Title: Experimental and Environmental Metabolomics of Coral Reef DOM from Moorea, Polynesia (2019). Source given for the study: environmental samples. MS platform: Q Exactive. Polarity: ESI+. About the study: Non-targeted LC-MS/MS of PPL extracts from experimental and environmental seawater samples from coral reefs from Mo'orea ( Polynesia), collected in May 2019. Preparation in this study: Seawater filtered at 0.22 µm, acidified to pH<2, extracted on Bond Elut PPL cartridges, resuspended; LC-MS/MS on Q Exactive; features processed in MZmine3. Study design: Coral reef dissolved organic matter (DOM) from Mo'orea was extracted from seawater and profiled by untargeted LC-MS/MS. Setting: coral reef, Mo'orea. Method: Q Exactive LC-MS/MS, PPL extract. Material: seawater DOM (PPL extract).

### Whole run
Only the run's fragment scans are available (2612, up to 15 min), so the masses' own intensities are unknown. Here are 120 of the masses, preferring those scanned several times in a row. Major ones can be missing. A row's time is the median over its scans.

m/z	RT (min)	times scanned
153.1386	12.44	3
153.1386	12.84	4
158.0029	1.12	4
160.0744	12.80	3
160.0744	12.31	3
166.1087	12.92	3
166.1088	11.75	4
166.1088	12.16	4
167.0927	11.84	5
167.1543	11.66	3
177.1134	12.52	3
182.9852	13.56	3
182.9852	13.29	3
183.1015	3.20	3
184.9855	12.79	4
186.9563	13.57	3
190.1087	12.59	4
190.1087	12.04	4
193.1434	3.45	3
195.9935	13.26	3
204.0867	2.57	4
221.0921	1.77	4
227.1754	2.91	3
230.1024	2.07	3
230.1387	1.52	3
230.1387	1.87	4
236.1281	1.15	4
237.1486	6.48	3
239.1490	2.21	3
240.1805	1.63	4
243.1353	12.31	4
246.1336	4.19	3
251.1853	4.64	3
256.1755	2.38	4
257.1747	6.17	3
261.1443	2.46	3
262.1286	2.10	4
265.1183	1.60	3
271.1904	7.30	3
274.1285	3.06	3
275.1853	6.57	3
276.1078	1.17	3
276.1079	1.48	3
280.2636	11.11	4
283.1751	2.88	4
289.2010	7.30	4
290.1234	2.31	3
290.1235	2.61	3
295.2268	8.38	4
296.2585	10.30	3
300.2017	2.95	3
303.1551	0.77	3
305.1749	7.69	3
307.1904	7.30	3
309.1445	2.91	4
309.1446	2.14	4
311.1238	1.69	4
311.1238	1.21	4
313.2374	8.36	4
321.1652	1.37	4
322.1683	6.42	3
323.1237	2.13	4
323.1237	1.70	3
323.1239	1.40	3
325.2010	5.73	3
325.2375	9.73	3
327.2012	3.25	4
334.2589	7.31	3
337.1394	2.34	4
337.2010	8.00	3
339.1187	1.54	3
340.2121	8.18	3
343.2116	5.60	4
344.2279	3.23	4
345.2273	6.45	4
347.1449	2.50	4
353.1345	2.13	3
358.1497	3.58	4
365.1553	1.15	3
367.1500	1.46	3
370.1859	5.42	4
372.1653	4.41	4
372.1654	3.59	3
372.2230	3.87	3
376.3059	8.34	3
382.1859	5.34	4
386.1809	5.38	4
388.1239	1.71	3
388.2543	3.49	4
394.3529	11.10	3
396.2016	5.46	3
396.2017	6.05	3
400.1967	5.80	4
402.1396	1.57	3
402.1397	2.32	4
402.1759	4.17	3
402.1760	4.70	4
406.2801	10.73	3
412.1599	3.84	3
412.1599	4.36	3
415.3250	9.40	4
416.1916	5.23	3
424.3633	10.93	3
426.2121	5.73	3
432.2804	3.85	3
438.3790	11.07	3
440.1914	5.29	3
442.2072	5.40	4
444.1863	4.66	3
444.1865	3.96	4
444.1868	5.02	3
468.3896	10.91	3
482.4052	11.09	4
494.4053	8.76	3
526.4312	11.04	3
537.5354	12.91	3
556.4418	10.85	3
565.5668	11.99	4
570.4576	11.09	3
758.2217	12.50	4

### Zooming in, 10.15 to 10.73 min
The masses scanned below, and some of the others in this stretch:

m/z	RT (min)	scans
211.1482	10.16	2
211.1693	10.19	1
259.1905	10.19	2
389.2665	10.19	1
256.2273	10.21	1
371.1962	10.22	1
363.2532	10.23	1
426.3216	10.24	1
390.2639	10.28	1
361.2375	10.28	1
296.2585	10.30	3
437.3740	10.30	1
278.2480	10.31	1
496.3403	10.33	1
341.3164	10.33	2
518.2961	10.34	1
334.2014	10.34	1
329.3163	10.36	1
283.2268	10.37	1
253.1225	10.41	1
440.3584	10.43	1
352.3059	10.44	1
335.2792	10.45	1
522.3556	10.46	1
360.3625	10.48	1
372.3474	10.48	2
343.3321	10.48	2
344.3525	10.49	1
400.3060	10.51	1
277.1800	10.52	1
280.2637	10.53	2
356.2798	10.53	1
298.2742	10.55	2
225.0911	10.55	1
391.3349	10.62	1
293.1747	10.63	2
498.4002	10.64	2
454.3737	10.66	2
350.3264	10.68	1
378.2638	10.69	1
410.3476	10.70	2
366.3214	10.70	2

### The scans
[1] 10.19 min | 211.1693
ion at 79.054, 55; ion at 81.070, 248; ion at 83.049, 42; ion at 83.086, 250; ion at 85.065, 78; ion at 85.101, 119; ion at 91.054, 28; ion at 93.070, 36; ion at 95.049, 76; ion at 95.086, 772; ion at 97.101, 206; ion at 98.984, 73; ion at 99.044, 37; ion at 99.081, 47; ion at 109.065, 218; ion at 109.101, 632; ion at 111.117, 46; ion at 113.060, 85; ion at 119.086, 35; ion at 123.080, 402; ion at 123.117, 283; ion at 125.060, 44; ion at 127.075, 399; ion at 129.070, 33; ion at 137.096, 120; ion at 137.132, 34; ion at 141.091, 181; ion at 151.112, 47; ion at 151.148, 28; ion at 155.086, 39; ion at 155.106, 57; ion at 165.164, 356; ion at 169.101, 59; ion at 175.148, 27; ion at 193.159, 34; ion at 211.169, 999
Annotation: Likely formula C13H22O2 ([M+H]+, ion C13H23O2+). (p = 0.99).
Peak assignments:
79.054 C6H7+
81.070 C6H9+
83.049 C5H7O+
83.086 C6H11+
85.065 C5H9O+
85.101 C6H13+
93.070 C7H9+
95.049 C6H7O+
95.086 C7H11+
97.101 C7H13+
99.044 C5H7O2+
99.081 C6H11O+
109.065 C7H9O+
109.101 C8H13+
111.117 C8H15+
113.060 C6H9O2+
123.080 C8H11O+
123.117 C9H15+
125.060 C7H9O2+
127.075 C7H11O2+
137.096 C9H13O+
137.132 C10H17+
141.091 C8H13O2+
151.112 C10H15O+
155.106 C9H15O2+
165.164 C12H21+
193.159 C13H21O+
211.169 precursor

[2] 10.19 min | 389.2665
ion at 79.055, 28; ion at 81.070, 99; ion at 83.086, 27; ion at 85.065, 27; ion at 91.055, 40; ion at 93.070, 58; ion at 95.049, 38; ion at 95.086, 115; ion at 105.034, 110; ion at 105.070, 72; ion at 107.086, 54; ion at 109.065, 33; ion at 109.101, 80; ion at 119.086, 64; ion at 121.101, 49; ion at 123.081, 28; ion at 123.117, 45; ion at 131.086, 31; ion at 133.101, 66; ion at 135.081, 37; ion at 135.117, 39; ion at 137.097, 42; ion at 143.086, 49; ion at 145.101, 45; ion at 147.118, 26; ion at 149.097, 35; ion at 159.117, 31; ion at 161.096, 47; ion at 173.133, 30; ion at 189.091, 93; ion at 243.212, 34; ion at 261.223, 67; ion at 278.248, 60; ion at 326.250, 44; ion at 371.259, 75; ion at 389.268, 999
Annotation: Ion formula probably C22H38NaO4+. Another ion of the same compound would help confirm this. (p = 0.73).
Peak assignments:
79.055 C6H7+
81.070 C6H9+
83.086 C6H11+
85.065 C5H9O+
91.055 C7H7+
93.070 C7H9+
95.049 C6H7O+
95.086 C7H11+
105.034 C7H5O+
105.070 C8H9+
107.086 C8H11+
109.065 C7H9O+
109.101 C8H13+
119.086 C9H11+
121.101 C9H13+
123.081 C8H11O+
123.117 C9H15+
131.086 C10H11+
133.101 C10H13+
135.081 C9H11O+
135.117 C10H15+
137.097 C9H13O+
143.086 C11H11+
145.101 C11H13+
147.118 C11H15+
149.097 C10H13O+
159.117 C12H15+
161.096 C11H13O+
173.133 C13H17+
189.091 C12H13O2+
243.212 C18H27+
389.268 precursor

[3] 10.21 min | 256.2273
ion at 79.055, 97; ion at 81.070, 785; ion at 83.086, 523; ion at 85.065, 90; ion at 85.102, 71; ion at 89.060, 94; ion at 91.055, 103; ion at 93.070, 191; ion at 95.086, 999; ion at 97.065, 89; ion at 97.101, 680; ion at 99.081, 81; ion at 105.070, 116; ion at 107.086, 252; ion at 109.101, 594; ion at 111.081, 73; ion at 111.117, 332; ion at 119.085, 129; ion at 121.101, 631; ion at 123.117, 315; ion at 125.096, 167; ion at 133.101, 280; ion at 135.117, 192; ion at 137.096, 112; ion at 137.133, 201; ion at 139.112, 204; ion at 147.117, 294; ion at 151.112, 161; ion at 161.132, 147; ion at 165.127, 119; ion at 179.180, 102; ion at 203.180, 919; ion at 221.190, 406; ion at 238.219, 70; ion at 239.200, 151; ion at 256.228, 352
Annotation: The ion is C15H30NO2+. (p = 0.99).
Peak assignments:
79.055 C6H7+
81.070 C6H9+
83.086 C6H11+
85.065 C5H9O+
85.102 C6H13+
91.055 C7H7+
93.070 C7H9+
95.086 C7H11+
97.065 C6H9O+
97.101 C7H13+
99.081 C6H11O+
105.070 C8H9+
107.086 C8H11+
109.101 C8H13+
111.081 C7H11O+
111.117 C8H15+
119.085 C9H11+
121.101 C9H13+
123.117 C9H15+
125.096 C8H13O+
133.101 C10H13+
135.117 C10H15+
137.096 C9H13O+
137.133 C10H17+
139.112 C9H15O+
161.132 C12H17+
179.180 C13H23+
203.180 C15H23+
221.190 C15H25O+
239.200 C15H27O2+
256.228 precursor

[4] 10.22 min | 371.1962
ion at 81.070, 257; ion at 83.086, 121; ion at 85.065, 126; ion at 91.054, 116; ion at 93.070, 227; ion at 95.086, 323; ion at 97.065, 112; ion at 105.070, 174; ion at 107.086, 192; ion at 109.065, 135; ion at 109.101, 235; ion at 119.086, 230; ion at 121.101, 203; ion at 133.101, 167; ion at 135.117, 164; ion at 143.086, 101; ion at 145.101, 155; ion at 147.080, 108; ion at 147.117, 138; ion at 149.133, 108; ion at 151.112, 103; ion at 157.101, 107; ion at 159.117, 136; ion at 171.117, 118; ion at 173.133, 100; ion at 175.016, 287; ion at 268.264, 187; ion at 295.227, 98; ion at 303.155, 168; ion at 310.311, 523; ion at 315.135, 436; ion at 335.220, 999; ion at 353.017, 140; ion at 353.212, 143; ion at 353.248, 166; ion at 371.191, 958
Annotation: Neutral losses: HCl to 335.220. Low-mass fragments fit 173.133 C13H17+, 171.117 C13H15+, 159.117 C12H15+, 157.101 C12H13+, 151.112 C10H15O+, 149.133 C11H17+, 147.117 C11H15+, 145.101 C11H13+, 143.086 C11H11+, 135.117 C10H15+, 133.101 C10H13+, 121.101 C9H13+, 119.086 C9H11+, 109.101 C8H13+, 109.065 C7H9O+, 107.086 C8H11+, 105.070 C8H9+, 97.065 C6H9O+, 95.086 C7H11+, 93.070 C7H9+, 91.054 C7H7+, 85.065 C5H9O+, 83.086 C6H11+, 81.070 C6H9+.

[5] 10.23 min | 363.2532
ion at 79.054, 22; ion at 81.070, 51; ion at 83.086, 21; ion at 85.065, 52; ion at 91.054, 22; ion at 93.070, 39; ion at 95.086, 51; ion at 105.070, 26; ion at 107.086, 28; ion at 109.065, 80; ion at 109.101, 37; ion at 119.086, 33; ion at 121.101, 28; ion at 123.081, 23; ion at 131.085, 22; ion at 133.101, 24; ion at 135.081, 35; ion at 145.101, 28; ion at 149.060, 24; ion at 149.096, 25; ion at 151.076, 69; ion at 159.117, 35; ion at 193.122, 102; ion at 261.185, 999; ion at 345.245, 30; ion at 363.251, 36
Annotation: The ion is C22H35O4+. (p = 1.00).
Peak assignments:
81.070 C6H9+
85.065 C5H9O+
95.086 C7H11+
109.065 C7H9O+
151.076 C9H11O2+
193.122 C12H17O2+
261.185 C17H25O2+
363.251 precursor

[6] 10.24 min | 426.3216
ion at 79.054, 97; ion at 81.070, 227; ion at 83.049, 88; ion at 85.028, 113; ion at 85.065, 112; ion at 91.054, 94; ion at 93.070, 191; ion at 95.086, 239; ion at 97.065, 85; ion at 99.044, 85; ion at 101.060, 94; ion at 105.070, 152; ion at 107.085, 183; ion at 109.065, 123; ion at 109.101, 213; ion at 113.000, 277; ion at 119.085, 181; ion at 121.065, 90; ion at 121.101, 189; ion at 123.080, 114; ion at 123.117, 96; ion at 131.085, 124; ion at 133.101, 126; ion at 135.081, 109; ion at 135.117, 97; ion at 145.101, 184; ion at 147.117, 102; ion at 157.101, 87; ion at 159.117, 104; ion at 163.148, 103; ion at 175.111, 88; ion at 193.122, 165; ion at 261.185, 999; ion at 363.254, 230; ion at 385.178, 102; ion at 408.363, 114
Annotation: Likely formula C24H40O5 ([M+NH4]+, ion C24H44NO5+). This scan alone may not settle the call. (p = 0.92).
Peak assignments:
79.054 C6H7+
81.070 C6H9+
83.049 C5H7O+
85.028 C4H5O2+
85.065 C5H9O+
91.054 C7H7+
93.070 C7H9+
95.086 C7H11+
97.065 C6H9O+
99.044 C5H7O2+
101.060 C5H9O2+
105.070 C8H9+
107.085 C8H11+
109.065 C7H9O+
109.101 C8H13+
119.085 C9H11+
121.065 C8H9O+
121.101 C9H13+
123.080 C8H11O+
123.117 C9H15+
131.085 C10H11+
133.101 C10H13+
135.081 C9H11O+
135.117 C10H15+
145.101 C11H13+
147.117 C11H15+
157.101 C12H13+
159.117 C12H15+
163.148 C12H19+
175.111 C12H15O+
193.122 C12H17O2+
363.254 C22H35O4+

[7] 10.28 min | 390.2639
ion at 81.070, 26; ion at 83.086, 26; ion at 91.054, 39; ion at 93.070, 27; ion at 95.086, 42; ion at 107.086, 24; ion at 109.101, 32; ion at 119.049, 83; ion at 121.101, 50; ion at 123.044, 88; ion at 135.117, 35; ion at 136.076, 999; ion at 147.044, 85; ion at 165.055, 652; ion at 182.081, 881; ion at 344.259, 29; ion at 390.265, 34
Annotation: A weak lead: FA 14:1 amide of tyrosine, C23H35NO4, [M+H]+. (p = 0.66).
Peak assignments:
95.086 C7H11+
119.049 C8H7O+
121.101 C9H13+
123.044 C7H7O2+
136.076 C8H10NO+
147.044 C9H7O2+
165.055 C9H9O3+
182.081 C9H12NO3+
390.265 precursor

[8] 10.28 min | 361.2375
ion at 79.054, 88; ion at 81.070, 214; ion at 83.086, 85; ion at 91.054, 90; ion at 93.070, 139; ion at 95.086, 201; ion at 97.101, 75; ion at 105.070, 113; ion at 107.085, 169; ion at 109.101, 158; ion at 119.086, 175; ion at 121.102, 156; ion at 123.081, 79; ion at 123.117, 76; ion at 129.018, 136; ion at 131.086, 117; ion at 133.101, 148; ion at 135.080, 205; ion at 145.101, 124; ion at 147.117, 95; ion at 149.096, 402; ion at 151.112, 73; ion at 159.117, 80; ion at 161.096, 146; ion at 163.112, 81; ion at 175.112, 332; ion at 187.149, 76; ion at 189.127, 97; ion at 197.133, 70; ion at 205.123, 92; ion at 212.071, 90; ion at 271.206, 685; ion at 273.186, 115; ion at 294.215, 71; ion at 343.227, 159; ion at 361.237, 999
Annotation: Likely formula C22H32O4 ([M+H]+, ion C22H33O4+). (p = 0.84).
Peak assignments:
79.054 C6H7+
81.070 C6H9+
83.086 C6H11+
91.054 C7H7+
93.070 C7H9+
95.086 C7H11+
97.101 C7H13+
105.070 C8H9+
107.085 C8H11+
109.101 C8H13+
119.086 C9H11+
121.102 C9H13+
123.081 C8H11O+
123.117 C9H15+
129.018 C5H5O4+
131.086 C10H11+
133.101 C10H13+
135.080 C9H11O+
145.101 C11H13+
147.117 C11H15+
149.096 C10H13O+
151.112 C10H15O+
159.117 C12H15+
161.096 C11H13O+
163.112 C11H15O+
175.112 C12H15O+
187.149 C14H19+
189.127 C13H17O+
197.133 C15H17+
205.123 C13H17O2+
271.206 C19H27O+
273.186 C18H25O2+
343.227 C22H31O3+
361.237 precursor

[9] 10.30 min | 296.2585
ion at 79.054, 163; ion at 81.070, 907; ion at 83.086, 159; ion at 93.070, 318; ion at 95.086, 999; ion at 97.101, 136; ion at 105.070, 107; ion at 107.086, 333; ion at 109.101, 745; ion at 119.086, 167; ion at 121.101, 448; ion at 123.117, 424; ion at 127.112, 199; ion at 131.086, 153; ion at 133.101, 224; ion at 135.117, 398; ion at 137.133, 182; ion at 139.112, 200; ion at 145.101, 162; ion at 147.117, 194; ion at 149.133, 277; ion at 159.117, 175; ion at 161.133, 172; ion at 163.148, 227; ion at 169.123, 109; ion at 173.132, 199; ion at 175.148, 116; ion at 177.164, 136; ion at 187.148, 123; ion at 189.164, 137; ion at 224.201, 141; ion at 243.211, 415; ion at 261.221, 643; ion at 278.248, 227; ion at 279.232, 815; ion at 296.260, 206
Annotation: The ion is C18H34NO2+. (p = 1.00).
Peak assignments:
79.054 C6H7+
81.070 C6H9+
83.086 C6H11+
93.070 C7H9+
95.086 C7H11+
97.101 C7H13+
105.070 C8H9+
107.086 C8H11+
109.101 C8H13+
119.086 C9H11+
121.101 C9H13+
123.117 C9H15+
127.112 C8H15O+
131.086 C10H11+
133.101 C10H13+
135.117 C10H15+
137.133 C10H17+
139.112 C9H15O+
145.101 C11H13+
147.117 C11H15+
149.133 C11H17+
159.117 C12H15+
161.133 C12H17+
163.148 C12H19+
169.123 C10H17O2+
177.164 C13H21+
224.201 C14H26NO+
243.211 C18H27+
261.221 C18H29O+
278.248 C18H32NO+
279.232 C18H31O2+
296.260 precursor

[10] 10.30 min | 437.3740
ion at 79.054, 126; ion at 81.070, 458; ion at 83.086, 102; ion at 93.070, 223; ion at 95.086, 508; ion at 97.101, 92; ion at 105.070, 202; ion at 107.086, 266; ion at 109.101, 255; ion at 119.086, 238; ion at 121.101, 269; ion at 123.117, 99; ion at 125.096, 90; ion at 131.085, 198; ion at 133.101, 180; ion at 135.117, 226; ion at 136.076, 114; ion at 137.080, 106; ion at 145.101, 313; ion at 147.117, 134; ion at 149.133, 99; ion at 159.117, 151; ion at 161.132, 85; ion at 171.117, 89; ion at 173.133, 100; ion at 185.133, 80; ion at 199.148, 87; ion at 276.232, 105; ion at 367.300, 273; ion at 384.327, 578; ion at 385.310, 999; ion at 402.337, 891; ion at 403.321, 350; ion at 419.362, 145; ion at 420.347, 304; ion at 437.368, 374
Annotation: Neutral losses: NH3 to 420.347, H2O to 419.362, H2O + NH3 to 402.337. Tentative formulas, best first: C26H49N2O3+ 0.97. Top candidate: [M+H]+ of C26H48N2O3. Under C26H49N2O3+: peaks explained: 420.347 C26H46NO3+, 419.362 C26H47N2O2+, 402.337 C26H44NO2+, 384.327 C26H42NO+, 276.232 C18H30NO+, 199.148 C15H19+, 185.133 C14H17+, 173.133 C13H17+, 171.117 C13H15+, 161.132 C12H17+, 159.117 C12H15+, 149.133 C11H17+, 147.117 C11H15+, 145.101 C11H13+, 136.076 C8H10NO+, 135.117 C10H15+, 133.101 C10H13+, 131.085 C10H11+, 125.096 C8H13O+, 123.117 C9H15+, 121.101 C9H13+, 119.086 C9H11+, 109.101 C8H13+, 107.086 C8H11+, 105.070 C8H9+, 97.101 C7H13+, 95.086 C7H11+, 93.070 C7H9+, 83.086 C6H11+, 81.070 C6H9+, 79.054 C6H7+.

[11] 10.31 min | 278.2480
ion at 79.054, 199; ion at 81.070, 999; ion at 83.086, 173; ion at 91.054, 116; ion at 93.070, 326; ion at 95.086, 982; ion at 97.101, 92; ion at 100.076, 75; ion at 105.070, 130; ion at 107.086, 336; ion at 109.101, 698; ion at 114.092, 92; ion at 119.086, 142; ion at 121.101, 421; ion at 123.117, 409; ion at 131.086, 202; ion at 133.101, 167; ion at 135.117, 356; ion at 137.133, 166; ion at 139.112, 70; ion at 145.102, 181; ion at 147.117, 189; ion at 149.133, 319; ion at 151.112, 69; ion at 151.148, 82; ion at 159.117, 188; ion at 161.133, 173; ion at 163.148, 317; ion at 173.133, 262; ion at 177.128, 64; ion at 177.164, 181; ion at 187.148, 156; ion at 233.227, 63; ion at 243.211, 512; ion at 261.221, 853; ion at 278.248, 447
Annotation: The ion is C18H32NO+. (p = 0.96).
Peak assignments:
79.054 C6H7+
81.070 C6H9+
83.086 C6H11+
91.054 C7H7+
93.070 C7H9+
95.086 C7H11+
97.101 C7H13+
100.076 C5H10NO+
105.070 C8H9+
107.086 C8H11+
109.101 C8H13+
114.092 C6H12NO+
119.086 C9H11+
121.101 C9H13+
123.117 C9H15+
131.086 C10H11+
133.101 C10H13+
135.117 C10H15+
137.133 C10H17+
139.112 C9H15O+
145.102 C11H13+
147.117 C11H15+
149.133 C11H17+
151.112 C10H15O+
151.148 C11H19+
161.133 C12H17+
163.148 C12H19+
177.128 C12H17O+
177.164 C13H21+
233.227 C17H29+
243.211 C18H27+
261.221 C18H29O+
278.248 precursor

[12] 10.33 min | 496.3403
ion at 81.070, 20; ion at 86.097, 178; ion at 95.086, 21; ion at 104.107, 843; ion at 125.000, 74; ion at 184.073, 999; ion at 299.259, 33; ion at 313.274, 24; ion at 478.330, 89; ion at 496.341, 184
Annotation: LPC 16:0, C24H50NO7P, [M+H]+; lysophosphatidylcholine by its class-specific fragments.
Peak assignments:
86.097 C5H12N+
104.107 C5H14NO+
125.000 C2H6O4P+
184.073 C5H15NO4P+
478.330 C24H49NO6P+
496.341 precursor

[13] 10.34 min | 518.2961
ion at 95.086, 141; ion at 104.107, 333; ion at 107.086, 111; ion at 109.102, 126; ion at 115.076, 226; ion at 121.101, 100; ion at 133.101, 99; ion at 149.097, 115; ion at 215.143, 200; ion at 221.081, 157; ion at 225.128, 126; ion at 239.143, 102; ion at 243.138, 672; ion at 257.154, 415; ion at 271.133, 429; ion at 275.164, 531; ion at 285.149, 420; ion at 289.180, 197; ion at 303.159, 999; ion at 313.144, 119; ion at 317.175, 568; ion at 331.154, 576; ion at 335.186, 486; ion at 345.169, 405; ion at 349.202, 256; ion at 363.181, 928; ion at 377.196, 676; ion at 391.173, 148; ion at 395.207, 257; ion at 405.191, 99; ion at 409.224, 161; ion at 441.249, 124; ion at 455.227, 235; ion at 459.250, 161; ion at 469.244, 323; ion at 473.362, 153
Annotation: Ion formula probably C25H44NO10+. Some main peaks are unassigned, so the spectrum may be mixed.

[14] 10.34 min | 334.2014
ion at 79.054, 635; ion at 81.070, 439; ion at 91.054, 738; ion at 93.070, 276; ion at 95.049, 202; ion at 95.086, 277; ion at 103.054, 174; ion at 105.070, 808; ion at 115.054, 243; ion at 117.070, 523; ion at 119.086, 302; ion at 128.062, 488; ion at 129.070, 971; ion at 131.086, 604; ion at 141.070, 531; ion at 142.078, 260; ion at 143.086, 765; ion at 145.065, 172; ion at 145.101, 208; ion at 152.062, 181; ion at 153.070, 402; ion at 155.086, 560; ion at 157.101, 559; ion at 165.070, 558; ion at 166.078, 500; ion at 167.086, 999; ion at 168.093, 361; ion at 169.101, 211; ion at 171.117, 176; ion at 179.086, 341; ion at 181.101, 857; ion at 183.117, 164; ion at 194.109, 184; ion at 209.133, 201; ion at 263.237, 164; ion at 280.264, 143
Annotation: The ion is C19H28NO4+. (p = 0.99).
Peak assignments:
79.054 C6H7+
81.070 C6H9+
91.054 C7H7+
93.070 C7H9+
95.049 C6H7O+
95.086 C7H11+
103.054 C8H7+
105.070 C8H9+
115.054 C9H7+
117.070 C9H9+
119.086 C9H11+
128.062 C10H8+•
129.070 C10H9+
131.086 C10H11+
141.070 C11H9+
142.078 C11H10+•
143.086 C11H11+
145.065 C10H9O+
145.101 C11H13+
152.062 C12H8+•
153.070 C12H9+
155.086 C12H11+
157.101 C12H13+
165.070 C13H9+
166.078 C13H10+•
167.086 C13H11+
168.093 C13H12+•
169.101 C13H13+
171.117 C13H15+
179.086 C14H11+
181.101 C14H13+
183.117 C14H15+
209.133 C16H17+

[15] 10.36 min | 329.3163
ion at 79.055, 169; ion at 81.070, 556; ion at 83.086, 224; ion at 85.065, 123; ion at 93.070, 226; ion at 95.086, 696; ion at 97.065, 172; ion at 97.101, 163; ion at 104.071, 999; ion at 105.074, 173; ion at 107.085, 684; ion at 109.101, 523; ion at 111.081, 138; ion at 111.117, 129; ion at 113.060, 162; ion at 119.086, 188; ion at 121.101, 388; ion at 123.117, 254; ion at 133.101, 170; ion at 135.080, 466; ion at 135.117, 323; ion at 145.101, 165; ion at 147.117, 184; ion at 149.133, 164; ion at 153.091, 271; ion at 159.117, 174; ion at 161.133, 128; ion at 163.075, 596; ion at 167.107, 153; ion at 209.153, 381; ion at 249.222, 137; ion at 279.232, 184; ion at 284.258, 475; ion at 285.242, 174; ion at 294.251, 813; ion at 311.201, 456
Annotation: Neutral losses: C2H7N to 284.258. Low-mass fragments fit 123.117 C9H15+, 121.101 C9H13+, 119.086 C9H11+, 113.060 C6H9O2+, 111.117 C8H15+, 111.081 C7H11O+, 109.101 C8H13+, 107.085 C8H11+, 104.071 C4H10NO2+, 97.101 C7H13+, 97.065 C6H9O+, 95.086 C7H11+, 93.070 C7H9+, 85.065 C5H9O+, 83.086 C6H11+, 81.070 C6H9+, 79.055 C6H7+.

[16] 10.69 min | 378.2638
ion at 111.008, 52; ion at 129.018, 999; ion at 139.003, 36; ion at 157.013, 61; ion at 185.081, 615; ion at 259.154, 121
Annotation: Ion formula probably C22H36NO4+. Another ion of the same compound would help confirm this. (p = 0.88).
Peak assignments:
111.008 C5H3O3+
129.018 C5H5O4+
185.081 C9H13O4+

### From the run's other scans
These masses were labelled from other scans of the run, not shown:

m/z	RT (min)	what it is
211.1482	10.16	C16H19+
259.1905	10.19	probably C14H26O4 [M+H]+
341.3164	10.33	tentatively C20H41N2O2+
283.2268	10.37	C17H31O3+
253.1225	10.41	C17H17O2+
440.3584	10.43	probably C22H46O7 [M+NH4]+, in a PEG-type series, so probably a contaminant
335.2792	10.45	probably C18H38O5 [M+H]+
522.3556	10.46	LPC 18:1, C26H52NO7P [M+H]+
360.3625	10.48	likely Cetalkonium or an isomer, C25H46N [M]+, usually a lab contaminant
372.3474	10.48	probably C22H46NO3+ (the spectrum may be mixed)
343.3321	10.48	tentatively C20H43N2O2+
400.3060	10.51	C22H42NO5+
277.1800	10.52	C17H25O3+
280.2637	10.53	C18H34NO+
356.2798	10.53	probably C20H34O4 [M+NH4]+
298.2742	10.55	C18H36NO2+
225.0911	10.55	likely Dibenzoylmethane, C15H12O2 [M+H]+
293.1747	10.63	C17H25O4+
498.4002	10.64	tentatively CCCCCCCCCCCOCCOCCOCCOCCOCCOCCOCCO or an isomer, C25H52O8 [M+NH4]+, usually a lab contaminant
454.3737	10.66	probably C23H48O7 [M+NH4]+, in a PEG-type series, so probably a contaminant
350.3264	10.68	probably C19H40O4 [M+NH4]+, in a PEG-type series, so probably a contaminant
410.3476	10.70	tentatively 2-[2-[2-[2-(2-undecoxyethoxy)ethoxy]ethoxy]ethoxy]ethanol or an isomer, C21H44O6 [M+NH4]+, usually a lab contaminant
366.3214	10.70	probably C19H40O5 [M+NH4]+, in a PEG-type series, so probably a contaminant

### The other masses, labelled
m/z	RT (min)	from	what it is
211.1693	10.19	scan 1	probably C13H22O2 [M+H]+
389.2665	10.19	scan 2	tentatively C22H38NaO4+
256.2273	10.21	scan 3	C15H30NO2+
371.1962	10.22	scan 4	no label
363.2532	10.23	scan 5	C22H35O4+
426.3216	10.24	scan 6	probably C24H40O5 [M+NH4]+
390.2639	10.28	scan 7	tentatively FA 14:1 amide of tyrosine, C23H35NO4 [M+H]+
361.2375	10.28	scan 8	probably C22H32O4 [M+H]+
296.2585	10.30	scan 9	C18H34NO2+
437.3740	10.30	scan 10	no label
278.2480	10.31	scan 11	C18H32NO+
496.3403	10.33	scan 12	LPC 16:0, C24H50NO7P [M+H]+
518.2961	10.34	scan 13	tentatively C25H44NO10+ (the spectrum may be mixed)
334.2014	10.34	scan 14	C19H28NO4+
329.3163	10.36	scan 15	no label
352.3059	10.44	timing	probably [M+NH4]+ of the molecule that gives 335.2792 (C18H38O5)
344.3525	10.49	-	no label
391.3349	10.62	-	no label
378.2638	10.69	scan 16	tentatively C22H36NO4+

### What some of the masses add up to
- At 10.45 min, 2 masses probably come from one molecule, C18H38O5: 335.2792 [M+H]+ and 352.3059 [M+NH4]+.